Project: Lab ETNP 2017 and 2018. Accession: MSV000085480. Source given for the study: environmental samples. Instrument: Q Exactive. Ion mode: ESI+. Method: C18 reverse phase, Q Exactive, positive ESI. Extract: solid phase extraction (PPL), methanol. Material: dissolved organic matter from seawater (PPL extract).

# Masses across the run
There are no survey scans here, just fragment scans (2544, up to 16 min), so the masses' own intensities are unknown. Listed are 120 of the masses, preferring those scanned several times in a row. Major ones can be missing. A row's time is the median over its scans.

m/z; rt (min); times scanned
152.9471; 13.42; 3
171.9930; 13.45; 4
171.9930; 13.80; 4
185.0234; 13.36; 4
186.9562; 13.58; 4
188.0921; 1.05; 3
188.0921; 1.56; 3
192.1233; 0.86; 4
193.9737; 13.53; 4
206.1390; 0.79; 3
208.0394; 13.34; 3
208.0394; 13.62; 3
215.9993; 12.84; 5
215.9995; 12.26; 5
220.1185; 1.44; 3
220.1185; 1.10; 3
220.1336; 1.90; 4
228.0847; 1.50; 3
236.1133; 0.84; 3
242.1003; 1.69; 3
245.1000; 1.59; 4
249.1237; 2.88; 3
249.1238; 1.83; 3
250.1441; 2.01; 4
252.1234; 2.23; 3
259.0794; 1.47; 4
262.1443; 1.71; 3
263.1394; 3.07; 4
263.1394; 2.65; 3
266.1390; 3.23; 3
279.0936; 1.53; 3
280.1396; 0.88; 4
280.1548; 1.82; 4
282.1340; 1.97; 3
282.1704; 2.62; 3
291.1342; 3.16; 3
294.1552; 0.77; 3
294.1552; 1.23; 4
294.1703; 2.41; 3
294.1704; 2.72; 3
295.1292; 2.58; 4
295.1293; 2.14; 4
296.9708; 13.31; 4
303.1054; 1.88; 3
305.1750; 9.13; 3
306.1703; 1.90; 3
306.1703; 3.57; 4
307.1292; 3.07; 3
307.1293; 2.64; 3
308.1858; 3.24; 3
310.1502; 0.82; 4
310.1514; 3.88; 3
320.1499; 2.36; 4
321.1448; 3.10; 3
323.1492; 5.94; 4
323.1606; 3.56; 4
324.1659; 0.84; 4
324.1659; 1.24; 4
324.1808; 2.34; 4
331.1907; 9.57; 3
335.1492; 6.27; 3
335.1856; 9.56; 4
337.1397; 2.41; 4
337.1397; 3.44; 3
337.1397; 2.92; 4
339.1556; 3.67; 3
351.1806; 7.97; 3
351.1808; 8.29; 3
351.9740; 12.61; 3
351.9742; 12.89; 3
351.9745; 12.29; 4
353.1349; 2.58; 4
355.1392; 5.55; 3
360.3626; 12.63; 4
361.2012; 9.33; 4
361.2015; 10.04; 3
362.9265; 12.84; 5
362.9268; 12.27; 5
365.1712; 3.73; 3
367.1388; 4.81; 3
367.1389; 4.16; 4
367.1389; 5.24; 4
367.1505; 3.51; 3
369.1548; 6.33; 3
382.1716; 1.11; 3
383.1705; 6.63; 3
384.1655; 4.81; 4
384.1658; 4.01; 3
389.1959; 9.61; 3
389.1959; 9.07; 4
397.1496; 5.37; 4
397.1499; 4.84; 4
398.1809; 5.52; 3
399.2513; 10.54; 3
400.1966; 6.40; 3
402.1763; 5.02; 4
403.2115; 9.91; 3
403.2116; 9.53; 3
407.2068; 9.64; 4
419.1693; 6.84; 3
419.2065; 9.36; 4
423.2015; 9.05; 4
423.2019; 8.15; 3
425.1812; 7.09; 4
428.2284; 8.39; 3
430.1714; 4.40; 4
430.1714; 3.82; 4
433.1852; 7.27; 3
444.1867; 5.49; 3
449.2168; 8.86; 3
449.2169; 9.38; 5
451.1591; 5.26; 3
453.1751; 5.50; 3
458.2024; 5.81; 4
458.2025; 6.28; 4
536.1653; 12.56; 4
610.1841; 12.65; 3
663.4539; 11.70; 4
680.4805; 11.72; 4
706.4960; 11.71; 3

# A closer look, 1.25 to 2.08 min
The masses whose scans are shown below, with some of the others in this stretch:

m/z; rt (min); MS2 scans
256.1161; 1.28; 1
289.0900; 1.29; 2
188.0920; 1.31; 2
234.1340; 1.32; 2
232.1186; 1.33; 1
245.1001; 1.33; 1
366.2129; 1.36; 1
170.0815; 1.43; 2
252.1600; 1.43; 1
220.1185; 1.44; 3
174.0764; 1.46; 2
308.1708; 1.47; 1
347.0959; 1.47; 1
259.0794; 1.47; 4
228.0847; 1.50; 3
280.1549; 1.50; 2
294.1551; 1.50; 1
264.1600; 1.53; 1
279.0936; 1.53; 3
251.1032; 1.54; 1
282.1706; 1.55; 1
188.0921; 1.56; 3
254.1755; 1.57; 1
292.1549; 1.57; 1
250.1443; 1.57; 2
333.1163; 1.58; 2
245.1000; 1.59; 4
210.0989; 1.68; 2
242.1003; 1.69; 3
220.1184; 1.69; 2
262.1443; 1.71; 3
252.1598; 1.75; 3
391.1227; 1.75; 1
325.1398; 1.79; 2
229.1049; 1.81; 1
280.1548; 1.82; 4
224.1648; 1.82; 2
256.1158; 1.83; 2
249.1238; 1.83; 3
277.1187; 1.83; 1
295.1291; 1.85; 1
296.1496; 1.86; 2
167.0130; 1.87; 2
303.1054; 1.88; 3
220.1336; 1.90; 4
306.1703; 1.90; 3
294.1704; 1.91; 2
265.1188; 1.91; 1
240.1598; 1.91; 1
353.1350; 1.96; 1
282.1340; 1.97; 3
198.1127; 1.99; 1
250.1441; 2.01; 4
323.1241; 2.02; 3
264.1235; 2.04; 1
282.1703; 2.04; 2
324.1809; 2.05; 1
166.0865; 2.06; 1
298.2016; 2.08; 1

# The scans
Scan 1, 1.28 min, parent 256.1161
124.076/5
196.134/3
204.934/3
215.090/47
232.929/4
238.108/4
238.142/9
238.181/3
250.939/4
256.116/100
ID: Tentative composition C10H19NNaO5+. This scan alone may not settle the call. Confidence 0.83.
Annotated peaks: 124.076 C7H10NO+; 215.090 C8H16NaO5+ (C2H3N lost); 256.116 precursor

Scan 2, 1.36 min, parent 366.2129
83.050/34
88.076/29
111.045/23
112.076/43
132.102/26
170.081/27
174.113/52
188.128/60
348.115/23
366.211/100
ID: Candidate ion formulas, none certain: C16H32NO8+, score 0.84. If C16H32NO8+: assigned product ions: 188.128 C9H18NO3+, 174.113 C8H16NO3+, 170.081 C8H12NO3+, 111.045 C6H7O2+, 83.050 C5H7O+. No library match.

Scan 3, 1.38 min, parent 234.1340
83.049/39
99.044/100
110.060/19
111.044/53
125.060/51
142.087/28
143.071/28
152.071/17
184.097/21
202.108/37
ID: Tentatively N-(4-hydroxy-2,5-dimethoxy-6-methyloxan-3-yl)acetamide, COC1OC(C)C(OC)C(O)C1NC(C)=O or a related isomer (C10H19NO5, [M+H]+). Confidence 0.51. Likely class: Organooxygen compounds.
Annotated peaks: 83.049 C5H7O+; 99.044 C5H7O2+; 110.060 C6H8NO+; 111.044 C6H7O2+; 125.060 C7H9O2+; 142.087 C7H12NO2+ (C3H8O3 lost); 143.071 C7H11O3+ (C3H9NO2 lost); 152.071 C8H10NO2+; 184.097 C9H14NO3+; 202.108 C9H16NO4+ (CH4O lost)

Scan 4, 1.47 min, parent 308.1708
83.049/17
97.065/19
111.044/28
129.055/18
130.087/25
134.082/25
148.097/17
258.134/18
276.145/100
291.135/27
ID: Losses from the precursor: CH4O to 276.145. Candidate ion formulas, none certain: C13H26NO7+, score 0.81. If C13H26NO7+: peaks explained: 276.145 C12H22NO6+, 258.134 C12H20NO5+, 129.055 C6H9O3+, 111.044 C6H7O2+, 97.065 C6H9O+, 83.049 C5H7O+. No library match.

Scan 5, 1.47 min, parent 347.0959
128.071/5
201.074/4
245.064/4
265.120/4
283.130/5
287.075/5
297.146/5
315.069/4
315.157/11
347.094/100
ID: Losses from the precursor: CH4O to 315.069, C2H4O2 to 287.075. Fragments with one fitting formula: 128.071 C6H10NO2+. No confident formula. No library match.

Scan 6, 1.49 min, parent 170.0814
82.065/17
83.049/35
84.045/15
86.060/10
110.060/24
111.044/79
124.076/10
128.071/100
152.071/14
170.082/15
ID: The ion is C8H12NO3+. Possibly formed in the source. Confidence 1.00.
Annotated peaks: 82.065 C5H8N+ (C3H4O3 lost); 83.049 C5H7O+ (C3H5NO2 lost); 84.045 C4H6NO+ (C4H6O2 lost); 86.060 C4H8NO+ (C4H4O2 lost); 110.060 C6H8NO+ (C2H4O2 lost); 111.044 C6H7O2+ (C2H5NO lost); 124.076 C7H10NO+ (CH2O2 lost); 128.071 C6H10NO2+ (C2H2O lost); 152.071 C8H10NO2+ (H2O lost); 170.082 precursor

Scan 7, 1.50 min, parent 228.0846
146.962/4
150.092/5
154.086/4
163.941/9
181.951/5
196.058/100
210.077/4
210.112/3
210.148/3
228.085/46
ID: C8H15NNaO5+; most likely C8H15NO5 as [M+Na]+. No structure assigned. Confidence 0.79.
Annotated peaks: 196.058 C7H11NNaO4+ (CH4O lost); 228.085 precursor

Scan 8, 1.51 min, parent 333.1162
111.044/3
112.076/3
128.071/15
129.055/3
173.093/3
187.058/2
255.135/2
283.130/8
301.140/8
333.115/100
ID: Losses from the precursor: C6H10O4 to 187.058. Fragments with one fitting formula: 173.093 C7H13N2O3+, 129.055 C6H9O3+, 128.071 C6H10NO2+, 112.076 C6H10NO+, 111.044 C6H7O2+. No confident formula. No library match.

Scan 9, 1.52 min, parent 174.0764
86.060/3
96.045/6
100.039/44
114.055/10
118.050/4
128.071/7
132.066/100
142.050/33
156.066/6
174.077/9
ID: C7H12NO4+; most likely C7H11NO4 as [M+H]+. No structure assigned. Confidence 0.90.
Annotated peaks: 96.045 C5H6NO+ (C2H6O3 lost); 100.039 C4H6NO2+ (C3H6O2 lost); 114.055 C5H8NO2+ (C2H4O2 lost); 128.071 C6H10NO2+ (CH2O2 lost); 132.066 C5H10NO3+ (C2H2O lost); 142.050 C6H8NO3+ (CH4O lost); 156.066 C7H10NO3+ (H2O lost); 174.077 precursor

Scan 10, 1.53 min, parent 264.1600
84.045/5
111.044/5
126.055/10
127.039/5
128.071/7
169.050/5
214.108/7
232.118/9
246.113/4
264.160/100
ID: Tentative composition C15H22NO3+. Confidence 0.75.
Annotated peaks: 84.045 C4H6NO+; 111.044 C6H7O2+; 126.055 C6H8NO2+; 127.039 C6H7O3+; 128.071 C6H10NO2+; 264.160 precursor

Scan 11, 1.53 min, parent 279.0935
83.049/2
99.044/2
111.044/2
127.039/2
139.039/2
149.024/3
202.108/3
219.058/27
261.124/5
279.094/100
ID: Tentative composition C18H16OP+.

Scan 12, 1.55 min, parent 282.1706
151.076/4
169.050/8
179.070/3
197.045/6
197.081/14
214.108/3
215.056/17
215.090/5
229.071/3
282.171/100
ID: Tentative composition C15H24NO4+. Confidence 0.69.
Annotated peaks: 151.076 C9H11O2+; 169.050 C8H9O4+; 179.070 C10H11O3+; 197.081 C10H13O4+ (C5H11N lost); 214.108 C10H16NO4+ (C5H8 lost); 282.171 precursor

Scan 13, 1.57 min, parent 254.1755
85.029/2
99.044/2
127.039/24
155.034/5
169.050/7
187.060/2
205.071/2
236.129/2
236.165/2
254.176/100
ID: Tentative composition C14H24NO3+. Confidence 0.65.
Annotated peaks: 85.029 C4H5O2+; 99.044 C5H7O2+; 127.039 C6H7O3+; 236.165 C14H22NO2+ (H2O lost); 254.176 precursor

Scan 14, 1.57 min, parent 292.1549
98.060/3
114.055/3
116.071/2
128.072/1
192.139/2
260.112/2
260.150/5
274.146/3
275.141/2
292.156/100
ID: Tentative composition C16H22NO4+. Confidence 0.57.
Annotated peaks: 98.060 C5H8NO+; 114.055 C5H8NO2+; 116.071 C5H10NO2+; 128.072 C6H10NO2+; 192.139 C12H18NO+; 292.156 precursor

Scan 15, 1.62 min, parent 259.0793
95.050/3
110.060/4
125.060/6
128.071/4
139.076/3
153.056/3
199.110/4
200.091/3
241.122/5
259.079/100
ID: Fragments with one fitting formula: 128.071 C6H10NO2+, 110.060 C6H8NO+, 95.050 C6H7O+. No confident formula. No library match.

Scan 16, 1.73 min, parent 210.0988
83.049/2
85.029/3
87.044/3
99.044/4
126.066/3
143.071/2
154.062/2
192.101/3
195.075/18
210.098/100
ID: C8H12N5O2+; most likely C8H11N5O2 as [M+H]+. No structure assigned. Confidence 0.95.
Annotated peaks: 83.049 C5H7O+; 85.029 C4H5O2+; 87.044 C4H7O2+; 99.044 C5H7O2+; 126.066 C5H8N3O+ (C3H4N2O lost); 154.062 C6H8N3O2+ (C2H4N2 lost); 195.075 C7H9N5O2+•; 210.098 precursor

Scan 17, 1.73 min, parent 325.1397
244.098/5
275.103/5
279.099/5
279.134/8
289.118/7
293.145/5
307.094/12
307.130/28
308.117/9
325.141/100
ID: C15H21N2O6+; most likely C15H20N2O6 as [M+H]+. No structure assigned. Confidence 0.72.
Annotated peaks: 244.098 C14H14NO3+; 275.103 C14H15N2O4+; 279.134 C14H19N2O4+ (CH2O2 lost); 289.118 C15H17N2O4+ (2 H2O lost); 307.130 C15H19N2O5+ (H2O lost); 325.141 precursor

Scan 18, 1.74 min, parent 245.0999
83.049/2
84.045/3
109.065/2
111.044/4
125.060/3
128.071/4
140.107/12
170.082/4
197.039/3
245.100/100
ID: Fragments with one fitting formula: 170.082 C8H12NO3+, 140.107 C8H14NO+, 128.071 C6H10NO2+, 109.065 C7H9O+, 84.045 C4H6NO+, 83.049 C5H7O+. Commonly read as 84.045 (glutamate or glutamine fragment), though other structures fit. No confident formula. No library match.

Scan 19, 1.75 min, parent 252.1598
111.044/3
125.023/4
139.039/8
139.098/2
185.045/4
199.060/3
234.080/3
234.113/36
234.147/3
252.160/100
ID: Tentative composition C14H22NO3+.

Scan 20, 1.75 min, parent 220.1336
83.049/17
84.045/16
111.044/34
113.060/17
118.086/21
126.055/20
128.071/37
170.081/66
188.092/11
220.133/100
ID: C13H18NO2+; most likely C13H17NO2 as [M+H]+. No structure assigned. Confidence 0.77.
Annotated peaks: 83.049 C5H7O+; 84.045 C4H6NO+; 111.044 C6H7O2+; 113.060 C6H9O2+; 118.086 C5H12NO2+; 126.055 C6H8NO2+ (C7H10 lost); 128.071 C6H10NO2+ (C7H8 lost); 220.133 precursor

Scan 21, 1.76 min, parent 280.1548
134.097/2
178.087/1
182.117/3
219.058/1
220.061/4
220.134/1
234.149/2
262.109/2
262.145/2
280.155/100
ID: The ion is C15H22NO4+. Confidence 0.98.
Annotated peaks: 134.097 C9H12N+; 178.087 C10H12NO2+; 182.117 C10H16NO2+ (C5H6O2 lost); 220.134 C13H18NO2+ (C2H4O2 lost); 234.149 C14H20NO2+ (CH2O2 lost); 262.145 C15H20NO3+ (H2O lost); 280.155 precursor

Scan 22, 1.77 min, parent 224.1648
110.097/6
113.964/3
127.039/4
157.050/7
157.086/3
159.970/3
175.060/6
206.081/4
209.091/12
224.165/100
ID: Tentative composition C13H22NO2+. Possibly formed in the source.

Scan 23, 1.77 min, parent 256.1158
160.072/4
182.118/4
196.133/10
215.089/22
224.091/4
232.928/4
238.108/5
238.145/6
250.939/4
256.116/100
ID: No confident formula. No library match.

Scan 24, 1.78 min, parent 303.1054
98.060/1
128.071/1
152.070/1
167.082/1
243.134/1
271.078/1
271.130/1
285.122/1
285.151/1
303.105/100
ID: The ion is C11H20NaO8+. This scan alone may not settle the call.

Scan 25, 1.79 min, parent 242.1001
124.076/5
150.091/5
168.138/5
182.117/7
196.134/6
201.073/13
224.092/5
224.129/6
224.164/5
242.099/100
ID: Tentative composition C9H17NNaO5+. Confidence 0.76.
Annotated peaks: 124.076 C7H10NO+; 150.091 C9H12NO+; 201.073 C7H14NaO5+ (C2H3N lost); 242.099 precursor

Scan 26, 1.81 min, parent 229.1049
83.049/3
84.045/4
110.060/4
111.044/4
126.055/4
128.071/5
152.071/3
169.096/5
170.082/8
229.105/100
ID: Tentative composition C9H18NaO5+. This spectrum alone may not be enough to confirm it.

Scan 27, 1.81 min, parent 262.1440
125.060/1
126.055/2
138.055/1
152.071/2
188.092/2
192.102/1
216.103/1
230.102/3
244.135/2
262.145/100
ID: The ion is C15H20NO3+. Confidence 1.00.
Annotated peaks: 125.060 C7H9O2+; 126.055 C6H8NO2+; 138.055 C7H8NO2+; 152.071 C8H10NO2+; 192.102 C11H14NO2+ (C4H6O lost); 216.103 C13H14NO2+ (C2H6O lost); 262.145 precursor

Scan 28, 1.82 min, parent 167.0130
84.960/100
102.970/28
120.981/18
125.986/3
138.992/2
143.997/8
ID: Likely inorganic or metal-containing ion. Confidence 0.80.

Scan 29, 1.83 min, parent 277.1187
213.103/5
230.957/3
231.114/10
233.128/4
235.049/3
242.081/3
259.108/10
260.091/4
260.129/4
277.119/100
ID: C14H17N2O4+; most likely C14H16N2O4 as [M+H]+. No structure assigned. Confidence 0.72.
Annotated peaks: 213.103 C13H13N2O+ (CH2O2 + H2O lost); 231.114 C13H15N2O2+ (CH2O2 lost); 242.081 C14H12NO3+ (H2O + NH3 lost); 259.108 C14H15N2O3+ (H2O lost); 260.091 C14H14NO4+ (NH3 lost); 277.119 precursor

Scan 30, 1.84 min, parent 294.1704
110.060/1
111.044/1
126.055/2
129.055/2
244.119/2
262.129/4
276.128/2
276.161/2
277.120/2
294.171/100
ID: Tentative composition C16H24NO4+. Confidence 0.78.
Annotated peaks: 110.060 C6H8NO+; 111.044 C6H7O2+; 126.055 C6H8NO2+; 129.055 C6H9O3+; 276.161 C16H22NO3+ (H2O lost); 294.171 precursor

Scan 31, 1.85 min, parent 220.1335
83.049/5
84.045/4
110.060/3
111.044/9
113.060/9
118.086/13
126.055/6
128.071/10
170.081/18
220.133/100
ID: C13H18NO2+; most likely C13H17NO2 as [M+H]+. No structure assigned. Confidence 0.76.
Annotated peaks: 83.049 C5H7O+; 84.045 C4H6NO+; 110.060 C6H8NO+; 111.044 C6H7O2+; 113.060 C6H9O2+; 118.086 C5H12NO2+; 126.055 C6H8NO2+ (C7H10 lost); 128.071 C6H10NO2+ (C7H8 lost); 220.133 precursor

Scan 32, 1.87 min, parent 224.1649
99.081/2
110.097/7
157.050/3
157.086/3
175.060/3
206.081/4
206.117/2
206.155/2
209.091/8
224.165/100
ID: Tentative composition C13H22NO2+. This ion alone may not settle the call.

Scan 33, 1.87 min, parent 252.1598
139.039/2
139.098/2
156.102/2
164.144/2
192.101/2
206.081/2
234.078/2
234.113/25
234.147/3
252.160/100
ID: Tentative composition C14H22NO3+.

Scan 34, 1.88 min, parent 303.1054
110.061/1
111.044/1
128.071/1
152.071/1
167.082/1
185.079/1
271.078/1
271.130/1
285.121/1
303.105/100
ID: The ion is C11H20NaO8+. This scan alone may not settle the call.

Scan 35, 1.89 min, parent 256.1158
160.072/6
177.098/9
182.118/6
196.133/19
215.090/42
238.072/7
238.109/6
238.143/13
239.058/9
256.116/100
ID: No confident formula. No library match.

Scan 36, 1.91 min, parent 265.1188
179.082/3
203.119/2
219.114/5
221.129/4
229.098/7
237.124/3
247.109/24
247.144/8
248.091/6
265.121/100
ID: Losses from the precursor: NH3 to 248.091, H2O to 247.109, 2 H2O to 229.098, CH2O2 to 219.114. No confident formula. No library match.

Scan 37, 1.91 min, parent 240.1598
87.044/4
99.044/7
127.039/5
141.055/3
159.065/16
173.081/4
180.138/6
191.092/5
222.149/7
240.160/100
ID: The ion is C13H22NO3+. Confidence 0.91.
Annotated peaks: 87.044 C4H7O2+; 99.044 C5H7O2+; 127.039 C6H7O3+; 141.055 C7H9O3+ (C6H13N lost); 180.138 C11H18NO+ (C2H4O2 lost); 222.149 C13H20NO2+ (H2O lost); 240.160 precursor

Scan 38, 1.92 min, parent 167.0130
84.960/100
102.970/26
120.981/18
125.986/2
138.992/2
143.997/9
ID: Likely inorganic or metal-containing ion. Confidence 0.80.

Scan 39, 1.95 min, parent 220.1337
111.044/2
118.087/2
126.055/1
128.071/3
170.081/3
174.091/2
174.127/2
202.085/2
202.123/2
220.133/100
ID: C13H18NO2+; most likely C13H17NO2 as [M+H]+. No structure assigned. Confidence 0.75.
Annotated peaks: 111.044 C6H7O2+; 118.087 C5H12NO2+; 126.055 C6H8NO2+ (C7H10 lost); 128.071 C6H10NO2+ (C7H8 lost); 174.091 C11H12NO+ (C2H6O lost); 174.127 C12H16N+ (CH2O2 lost); 202.123 C13H16NO+ (H2O lost); 220.133 precursor

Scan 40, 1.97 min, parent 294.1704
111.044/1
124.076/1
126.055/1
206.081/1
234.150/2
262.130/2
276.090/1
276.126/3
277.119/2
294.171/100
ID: Tentative composition C16H24NO4+. Confidence 0.78.
Annotated peaks: 111.044 C6H7O2+; 124.076 C7H10NO+; 126.055 C6H8NO2+; 206.081 C11H12NO3+ (C5H12O lost); 234.150 C14H20NO2+ (C2H4O2 lost); 294.171 precursor

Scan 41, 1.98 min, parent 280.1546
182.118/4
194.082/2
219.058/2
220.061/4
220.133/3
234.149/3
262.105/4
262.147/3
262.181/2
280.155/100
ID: The ion is C15H22NO4+. Confidence 0.98.
Annotated peaks: 182.118 C10H16NO2+ (C5H6O2 lost); 194.082 C10H12NO3+ (C5H10O lost); 220.133 C13H18NO2+ (C2H4O2 lost); 234.149 C14H20NO2+ (CH2O2 lost); 280.155 precursor

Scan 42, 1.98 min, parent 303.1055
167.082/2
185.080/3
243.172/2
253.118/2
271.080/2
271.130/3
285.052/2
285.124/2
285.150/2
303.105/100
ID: Tentative composition C11H20NaO8+. This scan alone may not settle the call.

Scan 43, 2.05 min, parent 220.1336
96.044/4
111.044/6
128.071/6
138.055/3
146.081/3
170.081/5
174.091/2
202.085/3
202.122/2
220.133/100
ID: C13H18NO2+; most likely C13H17NO2 as [M+H]+. No structure assigned. Confidence 0.77.
Annotated peaks: 96.044 C5H6NO+; 111.044 C6H7O2+; 128.071 C6H10NO2+ (C7H8 lost); 138.055 C7H8NO2+ (C6H10 lost); 174.091 C11H12NO+ (C2H6O lost); 202.122 C13H16NO+ (H2O lost); 220.133 precursor

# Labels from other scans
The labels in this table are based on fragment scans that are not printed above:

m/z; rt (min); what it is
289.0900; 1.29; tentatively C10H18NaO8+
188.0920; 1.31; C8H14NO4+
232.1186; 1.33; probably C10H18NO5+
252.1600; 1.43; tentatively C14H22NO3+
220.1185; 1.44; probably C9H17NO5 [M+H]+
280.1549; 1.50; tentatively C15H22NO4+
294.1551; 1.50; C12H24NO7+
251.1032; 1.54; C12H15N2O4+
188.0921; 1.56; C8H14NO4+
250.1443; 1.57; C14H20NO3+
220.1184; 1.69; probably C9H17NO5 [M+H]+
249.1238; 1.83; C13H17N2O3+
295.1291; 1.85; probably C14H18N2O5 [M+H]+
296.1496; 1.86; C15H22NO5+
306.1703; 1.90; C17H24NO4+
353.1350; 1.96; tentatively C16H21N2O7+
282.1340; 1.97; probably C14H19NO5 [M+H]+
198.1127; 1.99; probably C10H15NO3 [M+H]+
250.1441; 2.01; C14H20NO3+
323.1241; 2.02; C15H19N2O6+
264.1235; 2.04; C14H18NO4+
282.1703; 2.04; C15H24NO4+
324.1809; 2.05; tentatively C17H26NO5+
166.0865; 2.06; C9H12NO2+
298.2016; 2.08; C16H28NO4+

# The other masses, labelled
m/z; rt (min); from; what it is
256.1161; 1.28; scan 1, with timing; probably [M+Na]+ of the molecule that gives 234.1340 (C10H19NO5)
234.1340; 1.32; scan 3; tentatively N-(4-hydroxy-2,5-dimethoxy-6-methyloxan-3-yl)acetamide or an isomer, C10H19NO5 [M+H]+
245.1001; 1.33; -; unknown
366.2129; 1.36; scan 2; unknown
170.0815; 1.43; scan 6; C8H12NO3+
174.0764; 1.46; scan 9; probably C7H11NO4 [M+H]+
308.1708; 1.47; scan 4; unknown
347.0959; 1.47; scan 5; unknown
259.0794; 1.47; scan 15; unknown
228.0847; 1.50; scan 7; probably C8H15NO5 [M+Na]+
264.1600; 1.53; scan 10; tentatively C15H22NO3+
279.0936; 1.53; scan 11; tentatively C18H16OP+
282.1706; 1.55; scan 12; tentatively C15H24NO4+
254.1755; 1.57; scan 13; tentatively C14H24NO3+
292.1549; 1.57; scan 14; tentatively C16H22NO4+
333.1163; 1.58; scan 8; unknown
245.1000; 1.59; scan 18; unknown
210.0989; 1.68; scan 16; probably C8H11N5O2 [M+H]+
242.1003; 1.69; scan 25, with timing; probably [M+Na]+ of the molecule that gives 220.1184 (C9H17NO5)
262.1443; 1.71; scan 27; C15H20NO3+
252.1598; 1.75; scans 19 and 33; tentatively C14H22NO3+
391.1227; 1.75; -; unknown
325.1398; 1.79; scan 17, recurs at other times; probably C15H20N2O6 [M+H]+ (perhaps background, or a peak's tail)
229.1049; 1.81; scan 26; tentatively C9H18NaO5+
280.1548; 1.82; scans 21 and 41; C15H22NO4+
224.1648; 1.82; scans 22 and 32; tentatively C13H22NO2+
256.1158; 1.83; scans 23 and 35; unknown
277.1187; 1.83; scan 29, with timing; probably [M+H-H2O]+ of the molecule that gives 295.1291 (C14H18N2O5)
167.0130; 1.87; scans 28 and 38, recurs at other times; probably an inorganic or metal-containing ion (perhaps background, or a peak's tail)
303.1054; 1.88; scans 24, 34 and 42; probably C11H20NaO8+
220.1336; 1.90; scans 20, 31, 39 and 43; probably C13H17NO2 [M+H]+
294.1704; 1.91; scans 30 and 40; tentatively C16H24NO4+
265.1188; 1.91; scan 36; unknown
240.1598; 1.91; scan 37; C13H22NO3+

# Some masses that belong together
- At 1.32 min, 2 masses probably come from one molecule, tentatively N-(4-hydroxy-2,5-dimethoxy-6-methyloxan-3-yl)acetamide or an isomer (C10H19NO5): 234.1340 [M+H]+ and 256.1161 [M+Na]+.
- At 1.69 min, 2 masses probably come from one molecule, C9H17NO5: 220.1184 [M+H]+ and 242.1003 [M+Na]+.
- At 1.85 min, 2 masses probably come from one molecule, C14H18N2O5: 295.1291 [M+H]+ and 277.1187 [M+H-H2O]+.